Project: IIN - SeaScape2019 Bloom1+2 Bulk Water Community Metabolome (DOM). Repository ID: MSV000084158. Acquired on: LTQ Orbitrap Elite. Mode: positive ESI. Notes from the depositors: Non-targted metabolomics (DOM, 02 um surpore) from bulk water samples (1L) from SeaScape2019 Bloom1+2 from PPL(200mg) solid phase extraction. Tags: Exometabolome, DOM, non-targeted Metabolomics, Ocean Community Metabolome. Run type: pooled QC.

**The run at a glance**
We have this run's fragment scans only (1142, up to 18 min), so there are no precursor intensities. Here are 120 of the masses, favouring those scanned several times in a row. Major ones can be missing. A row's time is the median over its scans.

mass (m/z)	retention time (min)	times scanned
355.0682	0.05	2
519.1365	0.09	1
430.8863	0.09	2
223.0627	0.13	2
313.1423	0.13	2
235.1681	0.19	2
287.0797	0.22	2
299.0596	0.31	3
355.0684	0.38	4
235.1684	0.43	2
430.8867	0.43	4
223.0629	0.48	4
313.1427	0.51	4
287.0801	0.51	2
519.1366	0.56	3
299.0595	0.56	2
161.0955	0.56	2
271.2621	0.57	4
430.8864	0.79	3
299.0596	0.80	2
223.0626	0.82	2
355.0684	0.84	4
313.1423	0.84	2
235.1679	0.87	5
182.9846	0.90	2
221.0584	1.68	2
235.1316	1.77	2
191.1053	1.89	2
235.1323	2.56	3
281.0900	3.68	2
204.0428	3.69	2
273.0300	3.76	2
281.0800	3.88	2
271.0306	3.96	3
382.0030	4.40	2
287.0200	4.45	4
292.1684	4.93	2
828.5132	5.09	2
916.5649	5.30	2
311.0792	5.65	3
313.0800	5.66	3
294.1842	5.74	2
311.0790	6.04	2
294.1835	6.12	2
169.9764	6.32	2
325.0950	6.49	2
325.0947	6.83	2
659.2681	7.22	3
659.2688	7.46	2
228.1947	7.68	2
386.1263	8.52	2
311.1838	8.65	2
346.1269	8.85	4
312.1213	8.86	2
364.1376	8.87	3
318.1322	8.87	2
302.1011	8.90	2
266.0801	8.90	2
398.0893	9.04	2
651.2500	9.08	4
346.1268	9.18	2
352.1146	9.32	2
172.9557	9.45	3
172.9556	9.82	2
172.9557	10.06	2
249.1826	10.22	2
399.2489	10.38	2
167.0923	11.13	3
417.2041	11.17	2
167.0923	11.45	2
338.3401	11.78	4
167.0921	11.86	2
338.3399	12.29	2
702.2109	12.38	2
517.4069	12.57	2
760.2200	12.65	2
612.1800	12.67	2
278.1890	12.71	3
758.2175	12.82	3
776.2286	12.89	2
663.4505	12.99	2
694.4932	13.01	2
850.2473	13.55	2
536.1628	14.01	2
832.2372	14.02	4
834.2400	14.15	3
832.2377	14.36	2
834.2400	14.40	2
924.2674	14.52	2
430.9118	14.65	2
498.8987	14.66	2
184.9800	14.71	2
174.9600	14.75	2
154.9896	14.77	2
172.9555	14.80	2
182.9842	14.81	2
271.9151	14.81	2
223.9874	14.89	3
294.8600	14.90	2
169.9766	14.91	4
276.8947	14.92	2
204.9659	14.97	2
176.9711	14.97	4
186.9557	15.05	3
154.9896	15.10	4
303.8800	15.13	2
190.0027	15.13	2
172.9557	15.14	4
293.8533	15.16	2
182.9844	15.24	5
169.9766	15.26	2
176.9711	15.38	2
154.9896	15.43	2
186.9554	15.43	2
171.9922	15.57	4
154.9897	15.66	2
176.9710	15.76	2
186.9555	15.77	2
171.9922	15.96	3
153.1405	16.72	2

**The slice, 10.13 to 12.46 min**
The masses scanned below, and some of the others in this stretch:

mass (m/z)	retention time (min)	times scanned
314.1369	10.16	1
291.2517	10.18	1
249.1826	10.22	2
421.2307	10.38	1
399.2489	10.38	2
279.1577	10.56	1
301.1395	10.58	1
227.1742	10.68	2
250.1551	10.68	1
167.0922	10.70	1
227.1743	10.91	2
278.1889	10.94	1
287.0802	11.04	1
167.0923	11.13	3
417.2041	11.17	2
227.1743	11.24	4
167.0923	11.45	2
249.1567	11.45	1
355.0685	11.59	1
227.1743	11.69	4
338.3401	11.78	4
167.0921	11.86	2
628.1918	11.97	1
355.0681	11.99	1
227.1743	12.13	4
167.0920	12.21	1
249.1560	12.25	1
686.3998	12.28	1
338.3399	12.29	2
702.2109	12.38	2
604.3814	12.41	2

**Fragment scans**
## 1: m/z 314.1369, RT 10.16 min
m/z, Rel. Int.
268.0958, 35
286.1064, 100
Coumarin 314, CCOC(=O)c1cc2cc3c4c(c2oc1=O)CCCN4CCC3; C18H19NO4, [M+H]+. No standard was run. (p = 0.94). Class: Coumarins and derivatives.
Peak assignments:
  m/z 286.1064 C16H16NO4+ (C2H4 lost)
  m/z 268.0958 C16H14NO3+ (C2H6O lost)
Chance of each structure for C18H19NO4 [M+H]+:
  Coumarin 314, CCOC(=O)c1cc2cc3c4c(c2oc1=O)CCCN4CCC3, p=0.94
  none of these, p=0.06

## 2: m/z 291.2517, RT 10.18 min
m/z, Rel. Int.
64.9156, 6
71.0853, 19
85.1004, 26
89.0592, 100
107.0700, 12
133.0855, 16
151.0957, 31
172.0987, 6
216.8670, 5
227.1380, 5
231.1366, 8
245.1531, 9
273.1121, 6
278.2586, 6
Ion C16H35O4+, likely [M+H]+ of C16H34O4; structure open. (p = 0.96). Class: Organooxygen compounds.
Peak assignments:
  m/z 151.0957 C6H15O4+
  m/z 107.0700 C4H11O3+
  m/z 85.1004 C6H13+
  m/z 71.0853 C5H11+

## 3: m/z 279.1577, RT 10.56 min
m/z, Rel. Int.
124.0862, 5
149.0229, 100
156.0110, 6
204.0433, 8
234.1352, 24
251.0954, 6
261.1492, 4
Ion C16H23O4+, likely [M+H]+ of C16H22O4; structure open. (p = 0.82). Class: Benzene and substituted derivatives.
Peak assignments:
  m/z 149.0229 C8H5O3+
Chance of each structure for C16H22O4 [M+H]+:
  Octyl hydrogen phthalate, CCCCCCCCOC(=O)c1ccccc1C(=O)O, p=0.09
  Diisobutyl phthalate, CC(C)COC(=O)c1ccccc1C(=O)OCC(C)C, p=0.05
  MEHP, CCCCC(CC)COC(=O)c1ccccc1C(=O)O, p=0.04
  Dibutyl phthalate, CCCCOC(=O)c1ccccc1C(=O)OCCCC, p=0.04
  none of these, p=0.78

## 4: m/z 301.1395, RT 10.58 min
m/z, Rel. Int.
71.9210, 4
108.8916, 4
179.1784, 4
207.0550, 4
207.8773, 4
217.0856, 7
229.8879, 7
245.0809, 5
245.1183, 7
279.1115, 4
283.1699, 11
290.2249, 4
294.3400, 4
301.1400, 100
Composition C16H22NaO4+; not identified further. This ion alone may not settle the call.

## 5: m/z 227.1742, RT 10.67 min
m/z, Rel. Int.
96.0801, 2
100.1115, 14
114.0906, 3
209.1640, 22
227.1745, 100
Composition C12H23N2O2+; not identified further. (p = 0.99).
Peak assignments:
  m/z 227.1745 precursor
  m/z 209.1640 C12H21N2O+ (H2O lost)
  m/z 114.0906 C6H12NO+
  m/z 100.1115 C6H14N+
  m/z 96.0801 C6H10N+

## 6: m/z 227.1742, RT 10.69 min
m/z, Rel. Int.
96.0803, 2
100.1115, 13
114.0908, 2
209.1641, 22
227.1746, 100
Ion C12H23N2O2+, likely [M+H]+ of C12H22N2O2; structure open. (p = 0.93).
Peak assignments:
  m/z 227.1746 precursor
  m/z 209.1641 C12H21N2O+ (H2O lost)
  m/z 114.0908 C6H12NO+
  m/z 100.1115 C6H14N+
  m/z 96.0803 C6H10N+
Chance of each structure for C12H22N2O2 [M+H]+:
  1,8-diazacyclotetradeca-7,14-diene-7,14-diol, OC1=NCCCCCC(O)=NCCCCC1, p=0.41
  1,8-diazacyclotetradecane-2,7-dione, O=C1CCCCC(=O)NCCCCCCN1, p=0.11
  6-(3,4,5,6-tetrahydro-2H-azepin-7-ylamino)hexanoic acid, O=C(O)CCCCCNC1=NCCCCC1, p=0.06
  none of these, p=0.42

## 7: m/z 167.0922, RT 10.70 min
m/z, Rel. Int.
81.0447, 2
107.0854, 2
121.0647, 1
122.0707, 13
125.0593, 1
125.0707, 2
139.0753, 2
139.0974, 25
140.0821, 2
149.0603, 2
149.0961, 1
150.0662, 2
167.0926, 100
[M+H]+ of C7H10N4O; best candidate, uncertain: 4-amino-5-formamidomethyl-2-methylpyrimidine, Cc1ncc(CNC=O)c(N)n1. (p = 0.62). Class: Diazines.
Peak assignments:
  m/z 167.0926 precursor
  m/z 150.0662 C7H8N3O+ (NH3 lost)
  m/z 140.0821 C6H10N3O+ (HCN lost)
  m/z 139.0974 C6H11N4+ (CO lost)
  m/z 125.0707 C6H9N2O+ (CH2N2 lost)
  m/z 122.0707 C6H8N3+ (CH3NO lost)
  m/z 81.0447 C4H5N2+ (C3H6N2O lost)
Chance of each structure for C7H10N4O [M+H]+:
  4-amino-5-formamidomethyl-2-methylpyrimidine, Cc1ncc(CNC=O)c(N)n1, p=0.62
  none of these, p=0.38

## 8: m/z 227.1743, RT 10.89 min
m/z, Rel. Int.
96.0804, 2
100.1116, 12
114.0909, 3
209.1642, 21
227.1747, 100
Ion C12H23N2O2+, likely [M+H]+ of C12H22N2O2; structure open. (p = 0.93).
Peak assignments:
  m/z 227.1747 precursor
  m/z 209.1642 C12H21N2O+ (H2O lost)
  m/z 114.0909 C6H12NO+
  m/z 100.1116 C6H14N+
  m/z 96.0804 C6H10N+
Chance of each structure for C12H22N2O2 [M+H]+:
  1,8-diazacyclotetradeca-7,14-diene-7,14-diol, OC1=NCCCCCC(O)=NCCCCC1, p=0.41
  1,8-diazacyclotetradecane-2,7-dione, O=C1CCCCC(=O)NCCCCCCN1, p=0.11
  6-(3,4,5,6-tetrahydro-2H-azepin-7-ylamino)hexanoic acid, O=C(O)CCCCCNC1=NCCCCC1, p=0.06
  none of these, p=0.42

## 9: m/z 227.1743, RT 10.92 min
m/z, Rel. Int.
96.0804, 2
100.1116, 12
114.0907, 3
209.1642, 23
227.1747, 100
Ion C12H23N2O2+, likely [M+H]+ of C12H22N2O2; structure open. (p = 0.93).
Peak assignments:
  m/z 227.1747 precursor
  m/z 209.1642 C12H21N2O+ (H2O lost)
  m/z 114.0907 C6H12NO+
  m/z 100.1116 C6H14N+
  m/z 96.0804 C6H10N+
Chance of each structure for C12H22N2O2 [M+H]+:
  1,8-diazacyclotetradeca-7,14-diene-7,14-diol, OC1=NCCCCCC(O)=NCCCCC1, p=0.41
  1,8-diazacyclotetradecane-2,7-dione, O=C1CCCCC(=O)NCCCCCCN1, p=0.11
  6-(3,4,5,6-tetrahydro-2H-azepin-7-ylamino)hexanoic acid, O=C(O)CCCCCNC1=NCCCCC1, p=0.06
  none of these, p=0.42

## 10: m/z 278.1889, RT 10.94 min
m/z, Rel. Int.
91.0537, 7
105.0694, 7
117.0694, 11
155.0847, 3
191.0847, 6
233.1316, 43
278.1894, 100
Putatively Amitriptyline (C20H23N, [M+H]+): CN(C)CCC=C1c2ccccc2CCc2ccccc21. (Benzenoids / Dibenzocycloheptenes).
Peak assignments:
  m/z 278.1894 precursor
  m/z 233.1316 C18H17+ (C2H7N lost)
  m/z 191.0847 C15H11+ (C5H13N lost)
  m/z 155.0847 C12H11+
  m/z 117.0694 C9H9+
  m/z 105.0694 C8H9+
  m/z 91.0537 C7H7+ benzyl/tropylium

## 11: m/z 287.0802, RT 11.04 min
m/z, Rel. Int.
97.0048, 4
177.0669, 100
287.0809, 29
Candidate ion formulas, none certain: C9H21O6P2+ 0.09.

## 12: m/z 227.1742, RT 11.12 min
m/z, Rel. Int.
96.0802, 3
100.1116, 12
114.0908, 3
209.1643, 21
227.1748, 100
Ion C12H23N2O2+, likely [M+H]+ of C12H22N2O2; structure open. (p = 0.93).
Peak assignments:
  m/z 227.1748 precursor
  m/z 209.1643 C12H21N2O+ (H2O lost)
  m/z 114.0908 C6H12NO+
  m/z 100.1116 C6H14N+
  m/z 96.0802 C6H10N+
Chance of each structure for C12H22N2O2 [M+H]+:
  1,8-diazacyclotetradeca-7,14-diene-7,14-diol, OC1=NCCCCCC(O)=NCCCCC1, p=0.41
  1,8-diazacyclotetradecane-2,7-dione, O=C1CCCCC(=O)NCCCCCCN1, p=0.11
  6-(3,4,5,6-tetrahydro-2H-azepin-7-ylamino)hexanoic acid, O=C(O)CCCCCNC1=NCCCCC1, p=0.06
  none of these, p=0.42

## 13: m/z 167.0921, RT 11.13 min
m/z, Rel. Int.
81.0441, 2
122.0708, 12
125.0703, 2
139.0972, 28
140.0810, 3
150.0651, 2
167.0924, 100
Composition C7H11N4O+; not identified further. (p = 1.00).
Peak assignments:
  m/z 167.0924 precursor
  m/z 150.0651 C7H8N3O+ (NH3 lost)
  m/z 140.0810 C6H10N3O+ (HCN lost)
  m/z 139.0972 C6H11N4+ (CO lost)
  m/z 125.0703 C6H9N2O+ (CH2N2 lost)
  m/z 122.0708 C6H8N3+ (CH3NO lost)
  m/z 81.0441 C4H5N2+ (C3H6N2O lost)

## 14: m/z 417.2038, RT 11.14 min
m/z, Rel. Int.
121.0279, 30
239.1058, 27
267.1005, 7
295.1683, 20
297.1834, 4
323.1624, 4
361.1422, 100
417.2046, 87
Composition C27H29O4+; not identified further. (p = 0.95).
Peak assignments:
  m/z 417.2046 precursor
  m/z 361.1422 C23H21O4+ (C4H8 lost)
  m/z 323.1624 C21H23O3+ (C6H6O lost)
  m/z 297.1834 C20H25O2+
  m/z 295.1683 C20H23O2+
  m/z 267.1005 C17H15O3+
  m/z 239.1058 C16H15O2+
  m/z 121.0279 C7H5O2+

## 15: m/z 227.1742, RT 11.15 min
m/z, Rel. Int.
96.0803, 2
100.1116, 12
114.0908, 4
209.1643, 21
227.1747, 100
Composition C12H23N2O2+; not identified further. (p = 0.99).
Peak assignments:
  m/z 227.1747 precursor
  m/z 209.1643 C12H21N2O+ (H2O lost)
  m/z 114.0908 C6H12NO+
  m/z 100.1116 C6H14N+
  m/z 96.0803 C6H10N+

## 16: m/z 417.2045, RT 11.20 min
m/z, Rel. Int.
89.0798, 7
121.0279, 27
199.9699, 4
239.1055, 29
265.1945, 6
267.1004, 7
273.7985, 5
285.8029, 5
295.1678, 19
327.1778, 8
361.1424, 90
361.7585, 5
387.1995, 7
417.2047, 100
Composition C27H29O4+; not identified further. (p = 0.95).
Peak assignments:
  m/z 417.2047 precursor
  m/z 361.1424 C23H21O4+ (C4H8 lost)
  m/z 295.1678 C20H23O2+
  m/z 267.1004 C17H15O3+
  m/z 265.1945 C20H25+
  m/z 239.1055 C16H15O2+
  m/z 121.0279 C7H5O2+

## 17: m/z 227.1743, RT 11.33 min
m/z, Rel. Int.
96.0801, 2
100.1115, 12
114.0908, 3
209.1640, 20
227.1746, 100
Ion C12H23N2O2+, likely [M+H]+ of C12H22N2O2; structure open. (p = 0.93).
Peak assignments:
  m/z 227.1746 precursor
  m/z 209.1640 C12H21N2O+ (H2O lost)
  m/z 114.0908 C6H12NO+
  m/z 100.1115 C6H14N+
  m/z 96.0801 C6H10N+
Chance of each structure for C12H22N2O2 [M+H]+:
  1,8-diazacyclotetradeca-7,14-diene-7,14-diol, OC1=NCCCCCC(O)=NCCCCC1, p=0.41
  1,8-diazacyclotetradecane-2,7-dione, O=C1CCCCC(=O)NCCCCCCN1, p=0.11
  6-(3,4,5,6-tetrahydro-2H-azepin-7-ylamino)hexanoic acid, O=C(O)CCCCCNC1=NCCCCC1, p=0.06
  none of these, p=0.42

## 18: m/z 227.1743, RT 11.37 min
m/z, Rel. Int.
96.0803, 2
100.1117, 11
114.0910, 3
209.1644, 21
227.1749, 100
Composition C12H23N2O2+; not identified further. (p = 0.99).
Peak assignments:
  m/z 227.1749 precursor
  m/z 209.1644 C12H21N2O+ (H2O lost)
  m/z 114.0910 C6H12NO+
  m/z 100.1117 C6H14N+
  m/z 96.0803 C6H10N+

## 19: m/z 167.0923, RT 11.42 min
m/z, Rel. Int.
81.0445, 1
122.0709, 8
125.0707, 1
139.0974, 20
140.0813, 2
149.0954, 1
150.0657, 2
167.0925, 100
Composition C7H11N4O+; not identified further. (p = 0.99). Class: Diazines.
Peak assignments:
  m/z 167.0925 precursor
  m/z 150.0657 C7H8N3O+ (NH3 lost)
  m/z 140.0813 C6H10N3O+ (HCN lost)
  m/z 139.0974 C6H11N4+ (CO lost)
  m/z 125.0707 C6H9N2O+ (CH2N2 lost)
  m/z 122.0709 C6H8N3+ (CH3NO lost)
  m/z 81.0445 C4H5N2+ (C3H6N2O lost)

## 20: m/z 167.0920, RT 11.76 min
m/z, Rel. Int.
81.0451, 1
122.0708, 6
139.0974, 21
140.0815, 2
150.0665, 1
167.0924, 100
Composition C7H11N4O+; not identified further. (p = 1.00).
Peak assignments:
  m/z 167.0924 precursor
  m/z 150.0665 C7H8N3O+ (NH3 lost)
  m/z 140.0815 C6H10N3O+ (HCN lost)
  m/z 139.0974 C6H11N4+ (CO lost)
  m/z 122.0708 C6H8N3+ (CH3NO lost)
  m/z 81.0451 C4H5N2+ (C3H6N2O lost)

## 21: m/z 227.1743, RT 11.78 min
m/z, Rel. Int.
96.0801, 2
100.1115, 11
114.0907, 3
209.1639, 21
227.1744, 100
Composition C12H23N2O2+; not identified further. (p = 0.99).
Peak assignments:
  m/z 227.1744 precursor
  m/z 209.1639 C12H21N2O+ (H2O lost)
  m/z 114.0907 C6H12NO+
  m/z 100.1115 C6H14N+
  m/z 96.0801 C6H10N+

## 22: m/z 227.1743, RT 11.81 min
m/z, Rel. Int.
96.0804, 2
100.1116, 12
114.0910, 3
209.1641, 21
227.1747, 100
Composition C12H23N2O2+; not identified further. (p = 0.99).
Peak assignments:
  m/z 227.1747 precursor
  m/z 209.1641 C12H21N2O+ (H2O lost)
  m/z 114.0910 C6H12NO+
  m/z 100.1116 C6H14N+
  m/z 96.0804 C6H10N+

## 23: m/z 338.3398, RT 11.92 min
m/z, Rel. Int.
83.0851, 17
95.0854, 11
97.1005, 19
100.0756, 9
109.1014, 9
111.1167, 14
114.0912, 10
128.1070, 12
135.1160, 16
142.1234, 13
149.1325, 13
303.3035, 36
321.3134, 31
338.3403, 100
Ion C22H44NO+, likely [M+H]+ of C22H43NO; structure open. (p = 0.95). Class: Fatty Acyls.
Peak assignments:
  m/z 338.3403 precursor
  m/z 321.3134 C22H41O+ (NH3 lost)
  m/z 303.3035 C22H39+ (H2O + NH3 lost)
  m/z 149.1325 C11H17+
  m/z 135.1160 C10H15+
  m/z 128.1070 C7H14NO+
  m/z 114.0912 C6H12NO+
  m/z 111.1167 C8H15+
  m/z 109.1014 C8H13+
  m/z 100.0756 C5H10NO+
  m/z 97.1005 C7H13+
  m/z 95.0854 C7H11+
  m/z 83.0851 C6H11+

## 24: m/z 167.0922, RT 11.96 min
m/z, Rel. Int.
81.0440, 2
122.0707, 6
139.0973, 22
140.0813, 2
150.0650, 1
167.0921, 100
[M+H]+ of C7H10N4O; best candidate, uncertain: 4-amino-5-formamidomethyl-2-methylpyrimidine, Cc1ncc(CNC=O)c(N)n1. (p = 0.52).
Peak assignments:
  m/z 167.0921 precursor
  m/z 150.0650 C7H8N3O+ (NH3 lost)
  m/z 140.0813 C6H10N3O+ (HCN lost)
  m/z 139.0973 C6H11N4+ (CO lost)
  m/z 122.0707 C6H8N3+ (CH3NO lost)
  m/z 81.0440 C4H5N2+ (C3H6N2O lost)
Chance of each structure for C7H10N4O [M+H]+:
  4-amino-5-formamidomethyl-2-methylpyrimidine, Cc1ncc(CNC=O)c(N)n1, p=0.52
  none of these, p=0.48

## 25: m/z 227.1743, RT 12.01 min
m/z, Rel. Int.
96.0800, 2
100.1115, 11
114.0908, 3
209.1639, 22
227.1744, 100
Composition C12H23N2O2+; not identified further. (p = 0.99).
Peak assignments:
  m/z 227.1744 precursor
  m/z 209.1639 C12H21N2O+ (H2O lost)
  m/z 114.0908 C6H12NO+
  m/z 100.1115 C6H14N+
  m/z 96.0800 C6H10N+

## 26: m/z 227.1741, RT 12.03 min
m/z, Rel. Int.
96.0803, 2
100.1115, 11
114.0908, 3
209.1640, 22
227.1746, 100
Ion C12H23N2O2+, likely [M+H]+ of C12H22N2O2; structure open. (p = 0.93).
Peak assignments:
  m/z 227.1746 precursor
  m/z 209.1640 C12H21N2O+ (H2O lost)
  m/z 114.0908 C6H12NO+
  m/z 100.1115 C6H14N+
  m/z 96.0803 C6H10N+
Chance of each structure for C12H22N2O2 [M+H]+:
  1,8-diazacyclotetradeca-7,14-diene-7,14-diol, OC1=NCCCCCC(O)=NCCCCC1, p=0.41
  1,8-diazacyclotetradecane-2,7-dione, O=C1CCCCC(=O)NCCCCCCN1, p=0.11
  6-(3,4,5,6-tetrahydro-2H-azepin-7-ylamino)hexanoic acid, O=C(O)CCCCCNC1=NCCCCC1, p=0.06
  none of these, p=0.42

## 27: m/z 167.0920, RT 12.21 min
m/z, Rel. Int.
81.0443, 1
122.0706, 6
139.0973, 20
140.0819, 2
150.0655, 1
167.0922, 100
Composition C7H11N4O+; not identified further. (p = 1.00).
Peak assignments:
  m/z 167.0922 precursor
  m/z 150.0655 C7H8N3O+ (NH3 lost)
  m/z 140.0819 C6H10N3O+ (HCN lost)
  m/z 139.0973 C6H11N4+ (CO lost)
  m/z 122.0706 C6H8N3+ (CH3NO lost)
  m/z 81.0443 C4H5N2+ (C3H6N2O lost)

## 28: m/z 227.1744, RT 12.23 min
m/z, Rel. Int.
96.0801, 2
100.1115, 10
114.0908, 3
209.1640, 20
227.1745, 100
Composition C12H23N2O2+; not identified further. (p = 0.99).
Peak assignments:
  m/z 227.1745 precursor
  m/z 209.1640 C12H21N2O+ (H2O lost)
  m/z 114.0908 C6H12NO+
  m/z 100.1115 C6H14N+
  m/z 96.0801 C6H10N+

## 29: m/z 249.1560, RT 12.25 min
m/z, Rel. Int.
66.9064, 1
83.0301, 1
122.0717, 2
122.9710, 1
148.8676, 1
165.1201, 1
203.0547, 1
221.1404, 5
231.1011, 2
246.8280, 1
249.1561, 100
Composition C12H22N2NaO2+; not identified further. This ion alone may not settle the call.

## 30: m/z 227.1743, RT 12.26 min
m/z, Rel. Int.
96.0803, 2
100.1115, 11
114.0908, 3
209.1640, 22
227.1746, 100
Composition C12H23N2O2+; not identified further. (p = 0.99).
Peak assignments:
  m/z 227.1746 precursor
  m/z 209.1640 C12H21N2O+ (H2O lost)
  m/z 114.0908 C6H12NO+
  m/z 100.1115 C6H14N+
  m/z 96.0803 C6H10N+

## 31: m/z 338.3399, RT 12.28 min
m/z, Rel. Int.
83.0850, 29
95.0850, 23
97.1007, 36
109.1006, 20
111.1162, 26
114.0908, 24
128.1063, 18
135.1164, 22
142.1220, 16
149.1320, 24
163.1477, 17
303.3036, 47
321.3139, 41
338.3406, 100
FA 22:1 amide, C22H43NO, [M+H]+ (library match). Class: fatty acid amide.
Peak assignments:
  m/z 338.3406 precursor
  m/z 321.3139 C22H41O+ (NH3 lost)
  m/z 303.3036 C22H39+ (H2O + NH3 lost)
  m/z 163.1477 C12H19+
  m/z 149.1320 C11H17+
  m/z 142.1220 C8H16NO+
  m/z 135.1164 C10H15+
  m/z 128.1063 C7H14NO+
  m/z 114.0908 C6H12NO+
  m/z 111.1162 C8H15+
  m/z 109.1006 C8H13+
  m/z 97.1007 C7H13+
  m/z 95.0850 C7H11+
  m/z 83.0850 C6H11+

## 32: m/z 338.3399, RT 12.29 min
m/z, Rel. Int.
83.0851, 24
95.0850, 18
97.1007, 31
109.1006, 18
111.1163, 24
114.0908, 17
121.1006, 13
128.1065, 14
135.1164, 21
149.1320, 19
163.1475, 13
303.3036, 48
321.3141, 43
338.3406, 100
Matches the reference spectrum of FA 22:1 amide: C22H43NO, ion [M+H]+. (fatty acid amide).
Peak assignments:
  m/z 338.3406 precursor
  m/z 321.3141 C22H41O+ (NH3 lost)
  m/z 303.3036 C22H39+ (H2O + NH3 lost)
  m/z 163.1475 C12H19+
  m/z 149.1320 C11H17+
  m/z 135.1164 C10H15+
  m/z 128.1065 C7H14NO+
  m/z 121.1006 C9H13+
  m/z 114.0908 C6H12NO+
  m/z 111.1163 C8H15+
  m/z 109.1006 C8H13+
  m/z 97.1007 C7H13+
  m/z 95.0850 C7H11+
  m/z 83.0851 C6H11+

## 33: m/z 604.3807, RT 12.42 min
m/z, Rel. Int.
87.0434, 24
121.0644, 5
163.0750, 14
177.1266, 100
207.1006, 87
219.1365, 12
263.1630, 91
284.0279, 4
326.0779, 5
Likely Cc1cc(CCC(=O)OCCOCCOCCOC(=O)CCc2cc(C)c(O)c(C(C)(C)C)c2)cc(C(C)(C)C)c1O (C34H50O8, [M+NH4]+). (p = 0.83). Class: Benzene and substituted derivatives.
Peak assignments:
  m/z 263.1630 C16H23O3+ (piece *CCOC(=O)CCc1cc(C)c(O)c(C(C)(C)C)c1)
  m/z 219.1365 C14H19O2+ (piece *C(=O)CCc1cc(C)c(O)c(C(C)(C)C)c1)
  m/z 207.1006 C12H15O3+
  m/z 177.1266 C12H17O+ (piece *Cc1cc(C)c(O)c(C(C)(C)C)c1)
  m/z 163.0750 C10H11O2+
  m/z 121.0644 C8H9O+
  m/z 87.0434 C4H7O2+
Chance of each structure for C34H50O8 [M+NH4]+:
  Cc1cc(CCC(=O)OCCOCCOCCOC(=O)CCc2cc(C)c(O)c(C(C)(C)C)c2)cc(C(C)(C)C)c1O, p=0.83
  none of these, p=0.17

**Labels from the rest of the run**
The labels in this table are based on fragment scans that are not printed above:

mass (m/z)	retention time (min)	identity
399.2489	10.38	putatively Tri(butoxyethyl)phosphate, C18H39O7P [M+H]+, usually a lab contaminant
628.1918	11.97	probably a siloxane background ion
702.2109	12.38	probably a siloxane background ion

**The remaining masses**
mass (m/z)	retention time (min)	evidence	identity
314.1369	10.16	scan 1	Coumarin 314, C18H19NO4 [M+H]+, usually a lab contaminant
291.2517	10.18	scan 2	probably C16H34O4 [M+H]+
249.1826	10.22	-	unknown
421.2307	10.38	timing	probably [M+Na]+ of the molecule that gives 399.2489 (putatively Tri(butoxyethyl)phosphate), usually a lab contaminant
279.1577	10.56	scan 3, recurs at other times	probably C16H22O4 [M+H]+ (perhaps background, or a peak's tail)
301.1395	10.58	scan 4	probably C16H22NaO4+
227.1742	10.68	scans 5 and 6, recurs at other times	probably C12H22N2O2 [M+H]+ (perhaps background, or a peak's tail)
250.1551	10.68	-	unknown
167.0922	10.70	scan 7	tentatively 4-amino-5-formamidomethyl-2-methylpyrimidine, C7H10N4O [M+H]+
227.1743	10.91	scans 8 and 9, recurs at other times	probably C12H22N2O2 [M+H]+ (perhaps background, or a peak's tail)
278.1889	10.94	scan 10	putatively Amitriptyline, C20H23N [M+H]+
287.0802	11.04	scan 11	unknown
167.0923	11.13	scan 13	C7H11N4O+
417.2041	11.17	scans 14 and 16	C27H29O4+
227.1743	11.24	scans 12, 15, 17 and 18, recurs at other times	probably C12H22N2O2 [M+H]+ (perhaps background, or a peak's tail)
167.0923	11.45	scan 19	C7H11N4O+
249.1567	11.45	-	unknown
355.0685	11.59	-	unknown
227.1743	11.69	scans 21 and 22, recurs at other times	C12H23N2O2+ (perhaps background, or a peak's tail)
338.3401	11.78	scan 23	probably C22H43NO [M+H]+
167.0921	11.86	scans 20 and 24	tentatively 4-amino-5-formamidomethyl-2-methylpyrimidine, C7H10N4O [M+H]+
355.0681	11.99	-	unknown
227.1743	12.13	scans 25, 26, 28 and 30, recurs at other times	probably C12H22N2O2 [M+H]+ (perhaps background, or a peak's tail)
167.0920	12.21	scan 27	C7H11N4O+
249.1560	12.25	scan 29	probably C12H22N2NaO2+
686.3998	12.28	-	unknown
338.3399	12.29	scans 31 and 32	putatively FA 22:1 amide, C22H43NO [M+H]+, usually a lab contaminant
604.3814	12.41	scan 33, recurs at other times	likely Cc1cc(CCC(=O)OCCOCCOCCOC(=O)CCc2cc(C)c(O)c(C(C)(C)C)c2)cc(C(C)(C)C)c1O, C34H50O8 [M+NH4]+, usually a lab contaminant (perhaps background, or a peak's tail)

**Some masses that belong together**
- At 10.38 min, 2 masses probably come from one molecule, putatively Tri(butoxyethyl)phosphate (C18H39O7P), usually a lab contaminant: 399.2489 [M+H]+ and 421.2307 [M+Na]+.